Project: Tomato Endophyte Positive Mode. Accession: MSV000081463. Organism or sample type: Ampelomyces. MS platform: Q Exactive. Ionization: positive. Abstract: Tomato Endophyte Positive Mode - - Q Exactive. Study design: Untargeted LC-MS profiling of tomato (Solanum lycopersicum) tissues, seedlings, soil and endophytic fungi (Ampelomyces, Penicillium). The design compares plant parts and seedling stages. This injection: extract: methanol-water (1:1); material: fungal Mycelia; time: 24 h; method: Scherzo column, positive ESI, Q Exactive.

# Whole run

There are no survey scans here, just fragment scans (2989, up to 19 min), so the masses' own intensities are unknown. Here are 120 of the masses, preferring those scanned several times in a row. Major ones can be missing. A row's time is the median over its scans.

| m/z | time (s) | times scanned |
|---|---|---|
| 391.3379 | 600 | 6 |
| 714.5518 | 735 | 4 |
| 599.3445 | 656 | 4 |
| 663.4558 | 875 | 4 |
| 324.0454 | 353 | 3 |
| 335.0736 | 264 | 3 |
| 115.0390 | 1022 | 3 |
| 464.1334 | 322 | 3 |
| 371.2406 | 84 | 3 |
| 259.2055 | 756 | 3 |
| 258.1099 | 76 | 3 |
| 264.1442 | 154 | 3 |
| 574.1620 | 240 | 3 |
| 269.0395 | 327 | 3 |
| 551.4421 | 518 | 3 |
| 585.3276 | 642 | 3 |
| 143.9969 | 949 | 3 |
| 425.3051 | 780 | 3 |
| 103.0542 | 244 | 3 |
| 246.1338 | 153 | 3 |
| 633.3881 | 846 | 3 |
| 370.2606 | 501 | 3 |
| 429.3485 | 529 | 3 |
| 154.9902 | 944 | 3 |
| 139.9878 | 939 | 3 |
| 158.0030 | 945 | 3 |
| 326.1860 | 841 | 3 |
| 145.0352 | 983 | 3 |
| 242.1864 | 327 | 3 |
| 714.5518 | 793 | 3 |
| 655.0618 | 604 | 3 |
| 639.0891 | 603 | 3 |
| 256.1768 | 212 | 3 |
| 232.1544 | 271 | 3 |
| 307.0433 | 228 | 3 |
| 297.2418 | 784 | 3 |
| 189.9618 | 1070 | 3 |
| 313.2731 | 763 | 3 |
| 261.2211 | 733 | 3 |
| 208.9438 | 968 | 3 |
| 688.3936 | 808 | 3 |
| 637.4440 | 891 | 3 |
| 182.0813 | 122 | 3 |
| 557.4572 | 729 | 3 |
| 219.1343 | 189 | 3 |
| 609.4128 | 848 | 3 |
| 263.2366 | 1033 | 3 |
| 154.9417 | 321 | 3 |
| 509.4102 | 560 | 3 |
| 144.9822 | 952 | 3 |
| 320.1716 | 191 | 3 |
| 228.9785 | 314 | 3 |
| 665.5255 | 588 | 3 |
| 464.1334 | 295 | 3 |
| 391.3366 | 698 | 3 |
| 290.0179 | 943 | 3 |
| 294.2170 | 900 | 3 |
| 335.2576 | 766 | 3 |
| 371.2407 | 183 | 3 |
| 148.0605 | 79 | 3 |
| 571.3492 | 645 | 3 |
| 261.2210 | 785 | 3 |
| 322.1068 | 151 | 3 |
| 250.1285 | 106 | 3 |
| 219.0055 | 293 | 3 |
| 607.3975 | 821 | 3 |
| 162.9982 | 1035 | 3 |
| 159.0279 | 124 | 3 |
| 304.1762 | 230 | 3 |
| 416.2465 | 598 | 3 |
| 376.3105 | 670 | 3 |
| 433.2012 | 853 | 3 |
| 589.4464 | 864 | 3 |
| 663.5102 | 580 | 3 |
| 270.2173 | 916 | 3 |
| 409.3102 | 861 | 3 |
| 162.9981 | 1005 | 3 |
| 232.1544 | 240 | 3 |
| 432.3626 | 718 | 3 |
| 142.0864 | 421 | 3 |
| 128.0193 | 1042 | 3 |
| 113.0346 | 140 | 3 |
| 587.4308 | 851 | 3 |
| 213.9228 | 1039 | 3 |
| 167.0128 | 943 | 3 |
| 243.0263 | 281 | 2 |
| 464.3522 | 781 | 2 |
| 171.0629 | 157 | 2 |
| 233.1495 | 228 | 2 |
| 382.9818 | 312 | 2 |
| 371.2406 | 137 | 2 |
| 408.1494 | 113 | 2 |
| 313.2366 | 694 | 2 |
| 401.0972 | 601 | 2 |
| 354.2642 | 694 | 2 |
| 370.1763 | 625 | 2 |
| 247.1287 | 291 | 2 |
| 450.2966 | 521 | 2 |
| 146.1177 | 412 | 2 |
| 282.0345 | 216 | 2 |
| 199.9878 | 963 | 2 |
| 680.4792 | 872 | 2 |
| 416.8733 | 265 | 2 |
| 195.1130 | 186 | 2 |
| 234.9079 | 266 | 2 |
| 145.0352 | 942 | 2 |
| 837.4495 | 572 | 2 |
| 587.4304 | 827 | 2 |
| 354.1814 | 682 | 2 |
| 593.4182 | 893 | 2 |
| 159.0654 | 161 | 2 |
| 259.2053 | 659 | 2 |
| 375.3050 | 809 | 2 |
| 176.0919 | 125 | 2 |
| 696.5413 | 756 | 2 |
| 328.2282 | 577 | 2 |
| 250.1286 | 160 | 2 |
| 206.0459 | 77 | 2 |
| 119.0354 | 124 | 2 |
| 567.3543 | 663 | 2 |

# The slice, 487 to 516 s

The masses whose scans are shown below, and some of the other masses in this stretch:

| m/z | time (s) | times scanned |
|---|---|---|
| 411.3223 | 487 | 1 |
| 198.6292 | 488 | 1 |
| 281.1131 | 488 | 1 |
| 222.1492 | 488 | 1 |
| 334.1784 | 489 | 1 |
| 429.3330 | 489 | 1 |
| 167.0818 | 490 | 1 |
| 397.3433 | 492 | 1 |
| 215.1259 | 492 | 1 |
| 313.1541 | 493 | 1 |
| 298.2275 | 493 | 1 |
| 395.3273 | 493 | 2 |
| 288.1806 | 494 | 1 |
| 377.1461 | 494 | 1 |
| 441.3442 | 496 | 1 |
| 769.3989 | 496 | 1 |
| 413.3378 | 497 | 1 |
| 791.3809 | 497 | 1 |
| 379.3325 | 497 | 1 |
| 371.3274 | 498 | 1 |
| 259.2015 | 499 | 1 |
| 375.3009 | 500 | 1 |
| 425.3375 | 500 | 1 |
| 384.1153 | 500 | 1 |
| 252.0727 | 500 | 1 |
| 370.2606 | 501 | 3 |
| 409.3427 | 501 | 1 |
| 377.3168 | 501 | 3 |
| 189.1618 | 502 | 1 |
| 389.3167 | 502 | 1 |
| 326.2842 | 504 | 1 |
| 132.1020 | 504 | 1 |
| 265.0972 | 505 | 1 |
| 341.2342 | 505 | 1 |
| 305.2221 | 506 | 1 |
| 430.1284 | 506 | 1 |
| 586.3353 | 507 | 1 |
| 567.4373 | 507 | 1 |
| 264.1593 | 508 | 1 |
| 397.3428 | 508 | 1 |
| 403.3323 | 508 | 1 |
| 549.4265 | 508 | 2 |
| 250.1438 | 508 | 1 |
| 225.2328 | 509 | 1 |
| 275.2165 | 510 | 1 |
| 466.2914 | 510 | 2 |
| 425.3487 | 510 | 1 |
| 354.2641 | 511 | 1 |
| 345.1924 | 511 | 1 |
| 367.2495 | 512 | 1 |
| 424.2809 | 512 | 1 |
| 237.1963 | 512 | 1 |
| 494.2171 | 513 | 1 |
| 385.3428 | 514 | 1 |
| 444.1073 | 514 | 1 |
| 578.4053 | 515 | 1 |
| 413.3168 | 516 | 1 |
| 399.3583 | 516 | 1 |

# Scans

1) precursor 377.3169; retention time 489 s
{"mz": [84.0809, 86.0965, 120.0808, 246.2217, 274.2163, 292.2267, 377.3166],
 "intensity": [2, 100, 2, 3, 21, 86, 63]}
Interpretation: Composition C23H41N2O2+; not identified further. This ion alone may not settle the call.
Fragment ions:
- 377.3166 C23H41N2O2+ (precursor)
- 292.2267 C18H30NO2+ loss of C5H11N
- 274.2163 C18H28NO+ loss of C5H13NO
- 86.0965 C5H12N+

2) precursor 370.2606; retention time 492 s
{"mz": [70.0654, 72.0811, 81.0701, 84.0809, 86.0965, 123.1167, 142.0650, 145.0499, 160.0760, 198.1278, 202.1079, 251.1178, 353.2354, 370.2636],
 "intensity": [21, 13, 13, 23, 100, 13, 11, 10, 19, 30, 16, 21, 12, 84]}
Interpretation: Neutral losses: NH3 to 353.2354. Low-mass fragments fit 142.0650 C10H8N+, 123.1167 C9H15+, 86.0965 C5H12N+, 84.0809 C5H10N+, 81.0701 C6H9+, 72.0811 C4H10N+, 70.0654 C4H8N+. Commonly read as 86.0965 (leucine or isoleucine immonium), 84.0809 (lysine or pipecolate immonium), 70.0654 (proline immonium), though other structures fit. Tentative formulas, best first: C20H36NO5+, score 0.20. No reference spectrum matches.

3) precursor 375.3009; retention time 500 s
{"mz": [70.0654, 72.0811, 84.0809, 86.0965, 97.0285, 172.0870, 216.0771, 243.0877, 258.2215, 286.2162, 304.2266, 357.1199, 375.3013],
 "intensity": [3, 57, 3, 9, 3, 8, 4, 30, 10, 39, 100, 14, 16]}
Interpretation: Ion C23H39N2O2+, likely [M+H]+ of C23H38N2O2; structure open.
Fragment ions:
- 375.3013 C23H39N2O2+ (precursor)
- 304.2266 C19H30NO2+ loss of C4H9N
- 286.2162 C19H28NO+ loss of C4H11NO
- 258.2215 C18H28N+ loss of C5H11NO2
- 86.0965 C5H12N+
- 72.0811 C4H10N+
Possible structures for C23H38N2O2 [M+H]+ (probability):
- 0.19 2-decoxy-N-(2-pyrrolidin-1-ylethyl)benzamide, CCCCCCCCCCOc1ccccc1C(=O)NCCN1CCCC1
- 0.81 not listed

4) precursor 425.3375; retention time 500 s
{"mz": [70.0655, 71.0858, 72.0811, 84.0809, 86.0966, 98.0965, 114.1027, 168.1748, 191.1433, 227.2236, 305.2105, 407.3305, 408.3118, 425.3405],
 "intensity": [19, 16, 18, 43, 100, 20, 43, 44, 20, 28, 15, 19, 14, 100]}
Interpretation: Neutral losses: NH3 to 408.3118. Low-mass fragments fit 168.1748 C11H22N+, 114.1027 C5H12N3+, 98.0965 C6H12N+, 86.0966 C5H12N+, 84.0809 C5H10N+, 72.0811 C4H10N+, 71.0858 C5H11+, 70.0655 C4H8N+. Commonly read as 86.0966 (leucine or isoleucine immonium), 84.0809 (lysine or pipecolate immonium), 70.0655 (proline immonium), though other structures fit. No formula scored well. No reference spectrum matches.

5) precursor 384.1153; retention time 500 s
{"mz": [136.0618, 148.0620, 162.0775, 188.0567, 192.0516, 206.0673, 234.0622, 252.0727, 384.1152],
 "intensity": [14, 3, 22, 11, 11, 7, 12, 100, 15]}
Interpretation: Putatively S-N6-succinyladenosine (C14H17N5O8, [M+H]+): O=C(O)CC(Nc1ncnc2c1ncn2C1OC(CO)C(O)C1O)C(=O)O.
Fragment ions:
- 384.1152 C14H18N5O8+ (precursor)
- 252.0727 C9H10N5O4+ from *n1cnc2c(NC(CC(=O)O)C(=O)O)ncnc21
- 234.0622 C9H8N5O3+ loss of C5H10O5
- 206.0673 C8H8N5O2+ loss of C6H10O6
- 192.0516 C7H6N5O2+ loss of C7H12O6
- 188.0567 C8H6N5O+ loss of C6H12O7
- 162.0775 C7H8N5+
- 148.0620 C6H6N5+
- 136.0618 C5H6N5+ protonated adenine

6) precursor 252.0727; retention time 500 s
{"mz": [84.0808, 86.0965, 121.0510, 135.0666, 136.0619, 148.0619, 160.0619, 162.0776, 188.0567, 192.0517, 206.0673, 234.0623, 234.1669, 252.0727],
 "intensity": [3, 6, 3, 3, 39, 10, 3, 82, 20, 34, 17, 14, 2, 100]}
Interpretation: Composition C9H10N5O4+; not identified further.
Fragment ions:
- 252.0727 C9H10N5O4+ (precursor)
- 234.0623 C9H8N5O3+ loss of H2O
- 206.0673 C8H8N5O2+ loss of CH2O2
- 192.0517 C7H6N5O2+ loss of C2H4O2
- 188.0567 C8H6N5O+ loss of CH2O2 + H2O
- 162.0776 C7H8N5+ loss of C2H2O4
- 148.0619 C6H6N5+ loss of C3H4O4
- 136.0619 C5H6N5+ loss of C4H4O4
- 135.0666 C6H7N4+ loss of C3H3NO4

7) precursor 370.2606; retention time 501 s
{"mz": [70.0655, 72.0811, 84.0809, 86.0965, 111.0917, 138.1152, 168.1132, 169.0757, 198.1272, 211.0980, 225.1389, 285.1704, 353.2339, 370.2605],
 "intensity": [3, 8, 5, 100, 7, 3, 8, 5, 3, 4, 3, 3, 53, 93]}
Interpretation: Best ion formula, uncertain: C21H32N5O+.
Fragment ions:
- 370.2605 C21H32N5O+ (precursor)
- 353.2339 C21H29N4O+ loss of NH3
- 169.0757 C11H9N2+
- 168.1132 C8H14N3O+
- 111.0917 C6H11N2+
- 86.0965 C5H12N+
- 84.0809 C5H10N+
- 72.0811 C4H10N+

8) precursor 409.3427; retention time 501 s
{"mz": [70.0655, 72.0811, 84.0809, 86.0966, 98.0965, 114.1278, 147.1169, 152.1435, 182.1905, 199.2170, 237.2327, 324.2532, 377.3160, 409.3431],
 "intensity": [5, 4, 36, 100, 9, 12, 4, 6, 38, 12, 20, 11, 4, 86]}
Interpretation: Ion C24H45N2O3+, likely [M+H]+ of C24H44N2O3; structure open.
Fragment ions:
- 409.3431 C24H45N2O3+ (precursor)
- 377.3160 C23H41N2O2+ loss of CH4O
- 324.2532 C19H34NO3+ loss of C5H11N
- 237.2327 C15H29N2+ loss of C9H16O3
- 199.2170 C12H27N2+
- 182.1905 C12H24N+
- 152.1435 C10H18N+
- 147.1169 C11H15+
- 114.1278 C7H16N+
- 98.0965 C6H12N+
- 86.0966 C5H12N+
- 84.0809 C5H10N+
- 70.0655 C4H8N+

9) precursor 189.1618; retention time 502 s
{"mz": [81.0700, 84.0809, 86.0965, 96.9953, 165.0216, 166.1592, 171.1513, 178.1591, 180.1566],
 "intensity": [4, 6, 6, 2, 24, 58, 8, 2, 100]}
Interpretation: Low-mass fragments fit 86.0965 C5H12N+, 84.0809 C5H10N+. No formula scored well. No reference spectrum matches.

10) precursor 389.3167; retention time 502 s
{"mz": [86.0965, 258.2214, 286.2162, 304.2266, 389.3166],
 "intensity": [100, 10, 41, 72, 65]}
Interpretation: Ion C24H41N2O2+, likely [M+H]+ of C24H40N2O2; structure open.
Fragment ions:
- 389.3166 C24H41N2O2+ (precursor)
- 304.2266 C19H30NO2+ loss of C5H11N
- 286.2162 C19H28NO+ loss of C5H13NO
- 258.2214 C18H28N+ loss of C6H13NO2
- 86.0965 C5H12N+

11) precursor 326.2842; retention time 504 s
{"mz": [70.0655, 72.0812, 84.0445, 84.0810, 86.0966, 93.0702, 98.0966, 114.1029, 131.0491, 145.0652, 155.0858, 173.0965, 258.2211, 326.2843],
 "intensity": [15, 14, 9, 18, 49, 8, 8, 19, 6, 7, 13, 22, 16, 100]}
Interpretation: Neutral losses: C5H8 to 258.2211. Low-mass fragments fit 155.0858 C12H11+, 98.0966 C6H12N+, 93.0702 C7H9+, 86.0966 C5H12N+, 84.0810 C5H10N+, 84.0445 C4H6NO+, 72.0812 C4H10N+, 70.0655 C4H8N+. Commonly read as 86.0966 (leucine or isoleucine immonium), 84.0810 (lysine or pipecolate immonium), 84.0445 (glutamate or glutamine fragment), though other structures fit. No formula scored well. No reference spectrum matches.

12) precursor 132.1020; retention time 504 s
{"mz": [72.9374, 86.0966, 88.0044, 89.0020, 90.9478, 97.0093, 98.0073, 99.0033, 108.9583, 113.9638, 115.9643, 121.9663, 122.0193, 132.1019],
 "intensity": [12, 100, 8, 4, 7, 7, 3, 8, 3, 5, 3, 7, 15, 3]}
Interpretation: Tentatively Leucine, CC(C)CC(N)C(=O)O or a related isomer (C6H13NO2, [M+H]+).
Fragment ions:
- 132.1019 C6H14NO2+ (precursor)
- 86.0966 C5H12N+ loss of CH2O2

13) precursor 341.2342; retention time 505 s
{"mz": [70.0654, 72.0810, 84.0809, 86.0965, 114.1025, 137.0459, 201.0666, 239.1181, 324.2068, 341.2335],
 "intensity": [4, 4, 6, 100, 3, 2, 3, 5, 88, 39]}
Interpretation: Level 4: C20H28N4O | [M+H]+.
Fragment ions:
- 341.2335 C20H29N4O+ (precursor)
- 324.2068 C20H26N3O+ loss of NH3
- 239.1181 C15H15N2O+ loss of C5H14N2
- 86.0965 C5H12N+
- 84.0809 C5H10N+

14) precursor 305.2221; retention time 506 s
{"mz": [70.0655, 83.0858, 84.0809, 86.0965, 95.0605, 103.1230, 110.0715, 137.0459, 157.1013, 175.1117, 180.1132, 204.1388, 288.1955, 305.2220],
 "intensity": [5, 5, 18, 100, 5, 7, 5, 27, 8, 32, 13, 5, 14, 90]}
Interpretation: Ion C18H29N2O2+, likely [M+H]+ of C18H28N2O2; structure open.
Fragment ions:
- 305.2220 C18H29N2O2+ (precursor)
- 288.1955 C18H26NO2+ loss of NH3
- 204.1388 C13H18NO+ loss of C5H11NO
- 175.1117 C12H15O+ loss of C6H14N2O
- 157.1013 C12H13+ loss of C6H16N2O2
- 103.1230 C5H15N2+
- 95.0605 C5H7N2+
- 86.0965 C5H12N+
- 84.0809 C5H10N+
- 83.0858 C6H11+
- 70.0655 C4H8N+

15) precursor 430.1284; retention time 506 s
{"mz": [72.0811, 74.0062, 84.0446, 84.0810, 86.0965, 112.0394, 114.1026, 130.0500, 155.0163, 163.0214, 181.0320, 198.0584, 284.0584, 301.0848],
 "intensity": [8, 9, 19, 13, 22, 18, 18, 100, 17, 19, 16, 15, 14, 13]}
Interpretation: Neutral losses: C5H7NO3 to 301.0848. Tentative formulas, best first: C17H24N3O8S+, score 0.63. If right, neutral C17H23N3O8S, [M+H]+. If C17H24N3O8S+: assigned ions: 301.0848 C12H17N2O5S+, 284.0584 C12H14NO5S+, 198.0584 C9H12NO2S+, 181.0320 C9H9O2S+, 163.0214 C9H7OS+, 155.0163 C7H7O2S+, 130.0500 C5H8NO3+, 114.1026 C5H12N3+, 112.0394 C5H6NO2+, 86.0965 C5H12N+, 84.0810 C5H10N+, 84.0446 C4H6NO+, 74.0062 C2H4NS+, 72.0811 C4H10N+. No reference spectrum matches.

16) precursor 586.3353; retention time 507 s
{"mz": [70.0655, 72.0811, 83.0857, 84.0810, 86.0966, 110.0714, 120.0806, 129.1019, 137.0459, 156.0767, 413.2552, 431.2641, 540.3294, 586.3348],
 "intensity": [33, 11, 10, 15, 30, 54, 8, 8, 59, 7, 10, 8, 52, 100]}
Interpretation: Best ion formula, uncertain: C29H44N7O6+.
Fragment ions:
- 586.3348 C29H44N7O6+ (precursor)
- 540.3294 C28H42N7O4+ loss of CH2O2
- 413.2552 C23H33N4O3+ loss of C6H11N3O3
- 156.0767 C6H10N3O2+
- 137.0459 C5H5N4O+
- 129.1019 C6H13N2O+
- 120.0806 C8H10N+
- 110.0714 C5H8N3+
- 86.0966 C5H12N+
- 84.0810 C5H10N+
- 83.0857 C6H11+
- 72.0811 C4H10N+
- 70.0655 C4H8N+

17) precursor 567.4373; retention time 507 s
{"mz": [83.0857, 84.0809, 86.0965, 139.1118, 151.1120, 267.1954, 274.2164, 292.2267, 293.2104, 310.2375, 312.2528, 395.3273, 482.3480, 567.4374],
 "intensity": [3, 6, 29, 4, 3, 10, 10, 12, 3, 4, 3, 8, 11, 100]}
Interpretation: Composition C32H59N2O6+; not identified further.
Fragment ions:
- 567.4374 C32H59N2O6+ (precursor)
- 482.3480 C27H48NO6+ loss of C5H11N
- 395.3273 C23H43N2O3+ loss of C9H16O3
- 312.2528 C18H34NO3+
- 310.2375 C18H32NO3+
- 293.2104 C18H29O3+
- 292.2267 C18H30NO2+
- 274.2164 C18H28NO+
- 267.1954 C16H27O3+
- 151.1120 C10H15O+
- 139.1118 C9H15O+
- 86.0965 C5H12N+
- 84.0809 C5H10N+
- 83.0857 C6H11+

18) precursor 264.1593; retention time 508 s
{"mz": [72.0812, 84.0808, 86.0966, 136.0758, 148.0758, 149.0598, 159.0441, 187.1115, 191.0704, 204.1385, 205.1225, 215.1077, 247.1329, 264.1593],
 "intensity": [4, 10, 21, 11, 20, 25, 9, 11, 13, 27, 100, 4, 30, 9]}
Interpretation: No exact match. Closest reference: 3-dimethylallyl-l-tyrosine, CC(C)=CCc1cc(CC(N)C(=O)O)ccc1O ([M+H]+ 250.1438), shifted by +14.0157 (+CH2). (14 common, 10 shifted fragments) Ion C15H22NO3+, neutral C15H21NO3. The scaffold is a hypothesis.
Fragment ions:
- 264.1593 C15H22NO3+ (precursor)
- 247.1329 C15H19O3+ loss of NH3
- 215.1077 C14H15O2+
- 205.1225 C13H17O2+ loss of C2H5NO
- 204.1385 C13H18NO+ loss of C2H4O2
- 191.0704 C11H11O3+ loss of C4H11N
- 187.1115 C13H15O+ loss of C2H7NO2
- 149.0598 C9H9O2+ loss of C6H13NO
- 148.0758 C9H10NO+ loss of C6H12O2
- 136.0758 C8H10NO+ loss of C7H12O2

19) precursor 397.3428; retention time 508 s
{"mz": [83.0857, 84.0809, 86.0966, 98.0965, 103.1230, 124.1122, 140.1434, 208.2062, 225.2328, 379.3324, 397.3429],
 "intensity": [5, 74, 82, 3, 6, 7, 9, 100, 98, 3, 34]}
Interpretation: Ion C23H45N2O3+, likely [M+H]+ of C23H44N2O3; structure open.
Fragment ions:
- 397.3429 C23H45N2O3+ (precursor)
- 225.2328 C14H29N2+ loss of C9H16O3
- 208.2062 C14H26N+ loss of C9H19NO3
- 140.1434 C9H18N+
- 124.1122 C8H14N+
- 103.1230 C5H15N2+
- 86.0966 C5H12N+
- 84.0809 C5H10N+
- 83.0857 C6H11+

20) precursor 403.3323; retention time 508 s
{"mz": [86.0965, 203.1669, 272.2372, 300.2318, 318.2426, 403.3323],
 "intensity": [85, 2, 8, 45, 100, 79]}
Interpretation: Ion C25H43N2O2+, likely [M+H]+ of C25H42N2O2; structure open.
Fragment ions:
- 403.3323 C25H43N2O2+ (precursor)
- 318.2426 C20H32NO2+ loss of C5H11N
- 300.2318 C20H30NO+ loss of C5H13NO
- 272.2372 C19H30N+ loss of C6H13NO2
- 86.0965 C5H12N+

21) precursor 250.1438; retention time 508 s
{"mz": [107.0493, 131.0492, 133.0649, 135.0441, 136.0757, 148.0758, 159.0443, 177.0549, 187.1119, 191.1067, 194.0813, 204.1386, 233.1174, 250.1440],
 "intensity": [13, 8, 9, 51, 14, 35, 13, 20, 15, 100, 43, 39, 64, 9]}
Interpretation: Putatively 3-dimethylallyl-l-tyrosine (C14H19NO3, [M+H]+): CC(C)=CCc1cc(CC(N)C(=O)O)ccc1O Regioisomers cannot be ruled out by MS2.
Fragment ions:
- 250.1440 C14H20NO3+ (precursor)
- 233.1174 C14H17O3+ loss of NH3
- 204.1386 C13H18NO+ loss of CH2O2
- 194.0813 C10H12NO3+ from *Cc1cc(CC(N)C(=O)O)ccc1O
- 191.1067 C12H15O2+ loss of C2H5NO
- 187.1119 C13H15O+ loss of CH5NO2
- 177.0549 C10H9O3+ loss of C4H11N
- 148.0758 C9H10NO+ loss of C5H10O2
- 136.0757 C8H10NO+ tyrosine immonium
- 135.0441 C8H7O2+ loss of C6H13NO
- 133.0649 C9H9O+ loss of C5H11NO2
- 107.0493 C7H7O+ hydroxybenzyl

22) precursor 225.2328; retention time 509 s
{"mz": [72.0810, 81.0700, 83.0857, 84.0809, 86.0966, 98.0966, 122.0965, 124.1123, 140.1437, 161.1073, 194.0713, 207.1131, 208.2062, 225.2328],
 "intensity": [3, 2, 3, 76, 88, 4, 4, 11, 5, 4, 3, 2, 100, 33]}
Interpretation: Composition C14H29N2+; not identified further.
Fragment ions:
- 225.2328 C14H29N2+ (precursor)
- 208.2062 C14H26N+ loss of NH3
- 140.1437 C9H18N+ loss of C5H11N
- 124.1123 C8H14N+ loss of C6H15N
- 122.0965 C8H12N+
- 98.0966 C6H12N+ loss of C8H17N
- 86.0966 C5H12N+ loss of C9H17N
- 84.0809 C5H10N+ loss of C9H19N

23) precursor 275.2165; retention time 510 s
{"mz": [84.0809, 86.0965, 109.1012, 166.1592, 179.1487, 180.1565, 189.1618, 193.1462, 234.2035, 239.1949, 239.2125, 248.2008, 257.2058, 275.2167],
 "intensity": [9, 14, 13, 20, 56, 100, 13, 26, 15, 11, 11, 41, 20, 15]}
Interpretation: Neutral losses: H2O to 257.2058, 2 H2O to 239.1949. Low-mass fragments fit 86.0965 C5H12N+, 84.0809 C5H10N+. No formula scored well. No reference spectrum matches.

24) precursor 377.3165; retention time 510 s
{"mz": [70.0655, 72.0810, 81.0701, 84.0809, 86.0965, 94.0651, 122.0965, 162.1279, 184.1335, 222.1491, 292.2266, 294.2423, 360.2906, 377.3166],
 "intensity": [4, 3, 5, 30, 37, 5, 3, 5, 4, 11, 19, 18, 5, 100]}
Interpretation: Composition C23H41N2O2+; not identified further.
Fragment ions:
- 377.3166 C23H41N2O2+ (precursor)
- 360.2906 C23H38NO2+ loss of NH3
- 294.2423 C18H32NO2+ loss of C5H9N
- 292.2266 C18H30NO2+ loss of C5H11N
- 222.1491 C13H20NO2+ loss of C10H21N
- 184.1335 C10H18NO2+ loss of C13H23N
- 162.1279 C11H16N+
- 122.0965 C8H12N+
- 94.0651 C6H8N+
- 86.0965 C5H12N+
- 84.0809 C5H10N+
- 81.0701 C6H9+
- 72.0810 C4H10N+
- 70.0655 C4H8N+

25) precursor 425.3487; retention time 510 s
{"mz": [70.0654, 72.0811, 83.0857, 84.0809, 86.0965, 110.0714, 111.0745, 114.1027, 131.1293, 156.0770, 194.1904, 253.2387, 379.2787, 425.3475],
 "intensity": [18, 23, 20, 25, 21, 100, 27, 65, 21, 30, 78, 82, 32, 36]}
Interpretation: Low-mass fragments fit 156.0770 C6H10N3O2+, 131.1293 C5H15N4+, 114.1027 C5H12N3+, 110.0714 C5H8N3+, 86.0965 C5H12N+, 84.0809 C5H10N+, 83.0857 C6H11+, 72.0811 C4H10N+, 70.0654 C4H8N+. Commonly read as 110.0714 (histidine immonium), 86.0965 (leucine or isoleucine immonium), 84.0809 (lysine or pipecolate immonium), though other structures fit. Tentative formulas, best first: C23H45N4O3+, score 0.22. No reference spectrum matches.

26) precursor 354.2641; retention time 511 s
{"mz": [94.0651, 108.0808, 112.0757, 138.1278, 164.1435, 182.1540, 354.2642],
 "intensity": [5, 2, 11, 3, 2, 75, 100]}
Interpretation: Ion C20H36NO4+, likely [M+H]+ of C20H35NO4; structure open.
Fragment ions:
- 354.2642 C20H36NO4+ (precursor)
- 182.1540 C11H20NO+ loss of C9H16O3
- 138.1278 C9H16N+
- 112.0757 C6H10NO+
- 94.0651 C6H8N+

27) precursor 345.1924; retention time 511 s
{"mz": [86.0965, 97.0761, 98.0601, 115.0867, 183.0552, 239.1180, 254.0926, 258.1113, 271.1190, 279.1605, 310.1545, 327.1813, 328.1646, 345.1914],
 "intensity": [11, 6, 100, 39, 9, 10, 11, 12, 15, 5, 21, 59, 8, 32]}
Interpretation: Best ion formula, uncertain: C18H25N4O3+.
Fragment ions:
- 345.1914 C18H25N4O3+ (precursor)
- 328.1646 C18H22N3O3+ loss of NH3
- 327.1813 C18H23N4O2+ loss of H2O
- 310.1545 C18H20N3O2+ loss of H2O + NH3
- 279.1605 C17H19N4+
- 271.1190 C14H15N4O2+ loss of C4H10O
- 258.1113 C13H14N4O2+•
- 239.1180 C15H15N2O+ loss of C3H10N2O2
- 183.0552 C11H7N2O+ loss of C7H18N2O2
- 115.0867 C5H11N2O+
- 98.0601 C5H8NO+
- 97.0761 C5H9N2+
- 86.0965 C5H12N+

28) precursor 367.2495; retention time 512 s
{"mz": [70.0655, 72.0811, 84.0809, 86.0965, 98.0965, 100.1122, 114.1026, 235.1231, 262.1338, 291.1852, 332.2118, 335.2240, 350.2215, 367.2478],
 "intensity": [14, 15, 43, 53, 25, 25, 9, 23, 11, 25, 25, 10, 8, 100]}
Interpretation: Level 4: C22H30N4O | [M+H]+.
Fragment ions:
- 367.2478 C22H31N4O+ (precursor)
- 350.2215 C22H28N3O+ loss of NH3
- 335.2240 C21H27N4+ loss of CH4O
- 332.2118 C22H26N3+ loss of H2O + NH3
- 291.1852 C20H23N2+ loss of C2H8N2O
- 235.1231 C16H15N2+ loss of C6H16N2O
- 114.1026 C5H12N3+
- 100.1122 C6H14N+
- 98.0965 C6H12N+
- 86.0965 C5H12N+
- 84.0809 C5H10N+
- 72.0811 C4H10N+
- 70.0655 C4H8N+

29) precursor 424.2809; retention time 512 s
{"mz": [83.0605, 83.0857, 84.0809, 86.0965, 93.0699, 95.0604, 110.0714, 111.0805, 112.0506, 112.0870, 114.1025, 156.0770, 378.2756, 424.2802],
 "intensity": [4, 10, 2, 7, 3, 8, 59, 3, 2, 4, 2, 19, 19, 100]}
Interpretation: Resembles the [M+H]+ spectrum of C14:0 N-Acyl Histidine (CCCCCCCCCCCCCC(=O)NC(Cc1c[nH]cn1)C(=O)O, m/z 366.2751); the precursor differs by +C2H2O2. 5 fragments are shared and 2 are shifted. Ion C22H38N3O5+, neutral C22H37N3O5. Treat the relationship as a lead only.
Fragment ions:
- 424.2802 C22H38N3O5+ (precursor)
- 378.2756 C21H36N3O3+ loss of CH2O2
- 156.0770 C6H10N3O2+
- 110.0714 C5H8N3+
- 95.0604 C5H7N2+
- 83.0605 C4H7N2+

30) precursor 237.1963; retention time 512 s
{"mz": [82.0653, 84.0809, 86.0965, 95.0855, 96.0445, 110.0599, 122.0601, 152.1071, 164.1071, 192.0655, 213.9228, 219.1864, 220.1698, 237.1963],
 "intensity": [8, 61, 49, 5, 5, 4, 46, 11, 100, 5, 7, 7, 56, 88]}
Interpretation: Ion C14H25N2O+, likely [M+H]+ of C14H24N2O; structure open.
Fragment ions:
- 237.1963 C14H25N2O+ (precursor)
- 220.1698 C14H22NO+ loss of NH3
- 219.1864 C14H23N2+ loss of H2O
- 164.1071 C10H14NO+ loss of C4H11N
- 152.1071 C9H14NO+ loss of C5H11N
- 122.0601 C7H8NO+ loss of C7H17N
- 110.0599 C6H8NO+ loss of C8H17N
- 96.0445 C5H6NO+ loss of C9H19N
- 95.0855 C7H11+ loss of C7H14N2O
- 86.0965 C5H12N+ loss of C9H13NO
- 84.0809 C5H10N+ loss of C9H15NO
- 82.0653 C5H8N+ loss of C9H17NO

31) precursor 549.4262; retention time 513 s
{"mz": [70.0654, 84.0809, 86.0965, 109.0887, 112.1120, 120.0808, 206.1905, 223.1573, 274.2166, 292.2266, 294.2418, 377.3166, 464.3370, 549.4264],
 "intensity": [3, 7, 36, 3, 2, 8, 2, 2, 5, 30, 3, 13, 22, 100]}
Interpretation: Best ion formula, uncertain: C32H57N2O5+.
Fragment ions:
- 549.4264 C32H57N2O5+ (precursor)
- 464.3370 C27H46NO5+ loss of C5H11N
- 377.3166 C23H41N2O2+ loss of C9H16O3
- 294.2418 C18H32NO2+
- 292.2266 C18H30NO2+
- 274.2166 C18H28NO+
- 206.1905 C14H24N+
- 120.0808 C8H10N+
- 112.1120 C7H14N+
- 86.0965 C5H12N+
- 84.0809 C5H10N+
- 70.0654 C4H8N+

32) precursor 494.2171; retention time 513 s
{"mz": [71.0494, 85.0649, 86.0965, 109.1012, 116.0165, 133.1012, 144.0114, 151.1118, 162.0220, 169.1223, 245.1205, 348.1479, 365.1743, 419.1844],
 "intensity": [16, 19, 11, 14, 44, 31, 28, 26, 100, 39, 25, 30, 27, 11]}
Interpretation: Ion C20H36N3O9S+, likely [M+H]+ of C20H35N3O9S; structure open.
Fragment ions:
- 419.1844 C18H31N2O7S+ loss of C2H5NO2
- 365.1743 C15H29N2O6S+ loss of C5H7NO3
- 348.1479 C15H26NO6S+ loss of C5H10N2O3
- 245.1205 C12H21O3S+
- 169.1223 C10H17O2+
- 162.0220 C5H8NO3S+
- 151.1118 C10H15O+
- 144.0114 C5H6NO2S+
- 133.1012 C10H13+
- 116.0165 C4H6NOS+
- 109.1012 C8H13+
- 86.0965 C5H12N+
- 85.0649 C5H9O+
- 71.0494 C4H7O+
Possible structures for C20H35N3O9S [M+H]+ (probability):
- 0.18 NC(CCC(=O)NC(CSC(CCCCCCCO)CC(=O)O)C(=O)NCC(=O)O)C(=O)O (in silico)
- 0.82 not listed

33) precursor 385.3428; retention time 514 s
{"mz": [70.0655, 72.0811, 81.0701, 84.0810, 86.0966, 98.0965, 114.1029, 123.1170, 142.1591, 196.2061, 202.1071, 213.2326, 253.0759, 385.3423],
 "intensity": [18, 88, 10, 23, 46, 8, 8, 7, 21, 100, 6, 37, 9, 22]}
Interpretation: Ion C22H45N2O3+, likely [M+H]+ of C22H44N2O3; structure open.
Fragment ions:
- 385.3423 C22H45N2O3+ (precursor)
- 213.2326 C13H29N2+ loss of C9H16O3
- 196.2061 C13H26N+ loss of C9H19NO3
- 142.1591 C9H20N+
- 123.1170 C9H15+
- 98.0965 C6H12N+
- 86.0966 C5H12N+
- 84.0810 C5H10N+
- 81.0701 C6H9+
- 72.0811 C4H10N+
- 70.0655 C4H8N+

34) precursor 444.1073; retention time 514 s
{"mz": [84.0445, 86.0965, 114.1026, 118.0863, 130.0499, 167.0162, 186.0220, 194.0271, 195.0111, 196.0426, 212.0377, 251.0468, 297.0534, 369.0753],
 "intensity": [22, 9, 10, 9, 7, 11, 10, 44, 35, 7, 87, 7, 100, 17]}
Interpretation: Ion C17H22N3O9S+, likely [M+H]+ of C17H21N3O9S; structure open.
Fragment ions:
- 369.0753 C15H17N2O7S+ loss of C2H5NO2
- 297.0534 C12H13N2O5S+ loss of C5H9NO4
- 212.0377 C9H10NO3S+
- 196.0426 C9H10NO2S+
- 195.0111 C9H7O3S+
- 194.0271 C9H8NO2S+
- 186.0220 C7H8NO3S+
- 167.0162 C8H7O2S+
- 130.0499 C5H8NO3+
- 118.0863 C5H12NO2+
- 114.1026 C5H12N3+
- 86.0965 C5H12N+
- 84.0445 C4H6NO+

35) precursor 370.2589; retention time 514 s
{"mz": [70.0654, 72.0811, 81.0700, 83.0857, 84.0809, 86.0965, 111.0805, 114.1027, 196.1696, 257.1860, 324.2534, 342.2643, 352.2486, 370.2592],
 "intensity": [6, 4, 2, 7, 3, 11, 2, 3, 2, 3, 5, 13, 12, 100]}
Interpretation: Composition C20H36NO5+; not identified further.
Fragment ions:
- 370.2592 C20H36NO5+ (precursor)
- 352.2486 C20H34NO4+ loss of H2O
- 342.2643 C19H36NO4+ loss of CO
- 324.2534 C19H34NO3+ loss of CH2O2
- 196.1696 C12H22NO+ loss of C8H14O4
- 111.0805 C7H11O+
- 86.0965 C5H12N+
- 84.0809 C5H10N+
- 83.0857 C6H11+
- 81.0700 C6H9+
- 72.0811 C4H10N+
- 70.0654 C4H8N+

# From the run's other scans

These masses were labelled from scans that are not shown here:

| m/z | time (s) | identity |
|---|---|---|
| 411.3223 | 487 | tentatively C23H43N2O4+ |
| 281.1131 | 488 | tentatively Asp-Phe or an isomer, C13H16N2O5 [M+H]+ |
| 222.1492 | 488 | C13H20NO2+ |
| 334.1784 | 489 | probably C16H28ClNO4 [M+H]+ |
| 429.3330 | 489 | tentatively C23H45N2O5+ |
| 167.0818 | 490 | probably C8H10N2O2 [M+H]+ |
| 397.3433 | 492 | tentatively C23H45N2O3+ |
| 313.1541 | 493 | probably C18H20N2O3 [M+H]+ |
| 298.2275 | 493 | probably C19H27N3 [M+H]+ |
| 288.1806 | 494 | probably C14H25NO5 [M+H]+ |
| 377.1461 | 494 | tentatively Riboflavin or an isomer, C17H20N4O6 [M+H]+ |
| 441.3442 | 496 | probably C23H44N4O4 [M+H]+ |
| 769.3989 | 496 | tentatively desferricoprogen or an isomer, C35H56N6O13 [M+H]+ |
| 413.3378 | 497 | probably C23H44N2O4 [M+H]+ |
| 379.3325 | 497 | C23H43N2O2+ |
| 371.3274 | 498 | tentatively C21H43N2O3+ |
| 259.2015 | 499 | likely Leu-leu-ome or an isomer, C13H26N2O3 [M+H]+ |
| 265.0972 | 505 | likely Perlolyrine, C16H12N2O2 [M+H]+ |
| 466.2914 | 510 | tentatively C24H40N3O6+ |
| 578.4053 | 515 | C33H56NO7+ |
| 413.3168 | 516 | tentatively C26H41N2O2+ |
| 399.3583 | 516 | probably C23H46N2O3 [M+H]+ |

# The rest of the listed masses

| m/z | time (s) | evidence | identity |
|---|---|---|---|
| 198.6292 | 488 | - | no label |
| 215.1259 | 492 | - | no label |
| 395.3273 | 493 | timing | probably [M+H-H2O]+ of the molecule that gives 413.3378 (C23H44N2O4) |
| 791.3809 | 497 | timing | probably [M+Na]+ of the molecule that gives 769.3989 (tentatively desferricoprogen or an isomer) |
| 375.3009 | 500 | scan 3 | probably C23H38N2O2 [M+H]+ |
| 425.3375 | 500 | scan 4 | no label |
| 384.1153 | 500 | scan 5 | putatively S-N6-succinyladenosine, C14H17N5O8 [M+H]+ |
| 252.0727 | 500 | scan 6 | C9H10N5O4+ |
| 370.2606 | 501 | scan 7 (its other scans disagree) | tentatively C21H32N5O+ |
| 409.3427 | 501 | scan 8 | probably C24H44N2O3 [M+H]+ |
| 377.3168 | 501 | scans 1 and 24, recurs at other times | probably C23H41N2O2+ (perhaps background, or a peak's tail) |
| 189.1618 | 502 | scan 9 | no label |
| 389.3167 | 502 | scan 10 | probably C24H40N2O2 [M+H]+ |
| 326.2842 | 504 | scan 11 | no label |
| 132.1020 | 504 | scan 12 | tentatively Leucine or an isomer, C6H13NO2 [M+H]+ |
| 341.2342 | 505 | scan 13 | probably C20H28N4O [M+H]+ |
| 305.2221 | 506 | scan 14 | probably C18H28N2O2 [M+H]+ |
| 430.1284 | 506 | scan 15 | no label |
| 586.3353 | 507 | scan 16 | tentatively C29H44N7O6+ |
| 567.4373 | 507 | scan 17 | C32H59N2O6+ |
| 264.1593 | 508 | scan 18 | probably C15H21NO3 [M+H]+ |
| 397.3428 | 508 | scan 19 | probably C23H44N2O3 [M+H]+ |
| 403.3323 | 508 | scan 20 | probably C25H42N2O2 [M+H]+ |
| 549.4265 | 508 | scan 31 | tentatively C32H57N2O5+ |
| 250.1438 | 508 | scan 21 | putatively 3-dimethylallyl-l-tyrosine, C14H19NO3 [M+H]+ |
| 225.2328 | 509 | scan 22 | C14H29N2+ |
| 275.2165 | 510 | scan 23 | no label |
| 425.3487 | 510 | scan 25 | no label |
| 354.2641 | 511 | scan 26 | probably C20H35NO4 [M+H]+ |
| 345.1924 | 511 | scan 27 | tentatively C18H25N4O3+ |
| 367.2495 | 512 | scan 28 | probably C22H30N4O [M+H]+ |
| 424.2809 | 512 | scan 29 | probably C22H37N3O5 [M+H]+ |
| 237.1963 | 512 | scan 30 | probably C14H24N2O [M+H]+ |
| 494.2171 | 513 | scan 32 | probably C20H35N3O9S [M+H]+ |
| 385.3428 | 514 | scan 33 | probably C22H44N2O3 [M+H]+ |
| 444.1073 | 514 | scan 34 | probably C17H21N3O9S [M+H]+ |

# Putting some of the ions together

- At 496 s, 2 masses probably come from one molecule, tentatively desferricoprogen or an isomer (C35H56N6O13): 769.3989 [M+H]+ and 791.3809 [M+Na]+.
- At 497 s, 2 masses probably come from one molecule, C23H44N2O4: 413.3378 [M+H]+ and 395.3273 [M+H-H2O]+.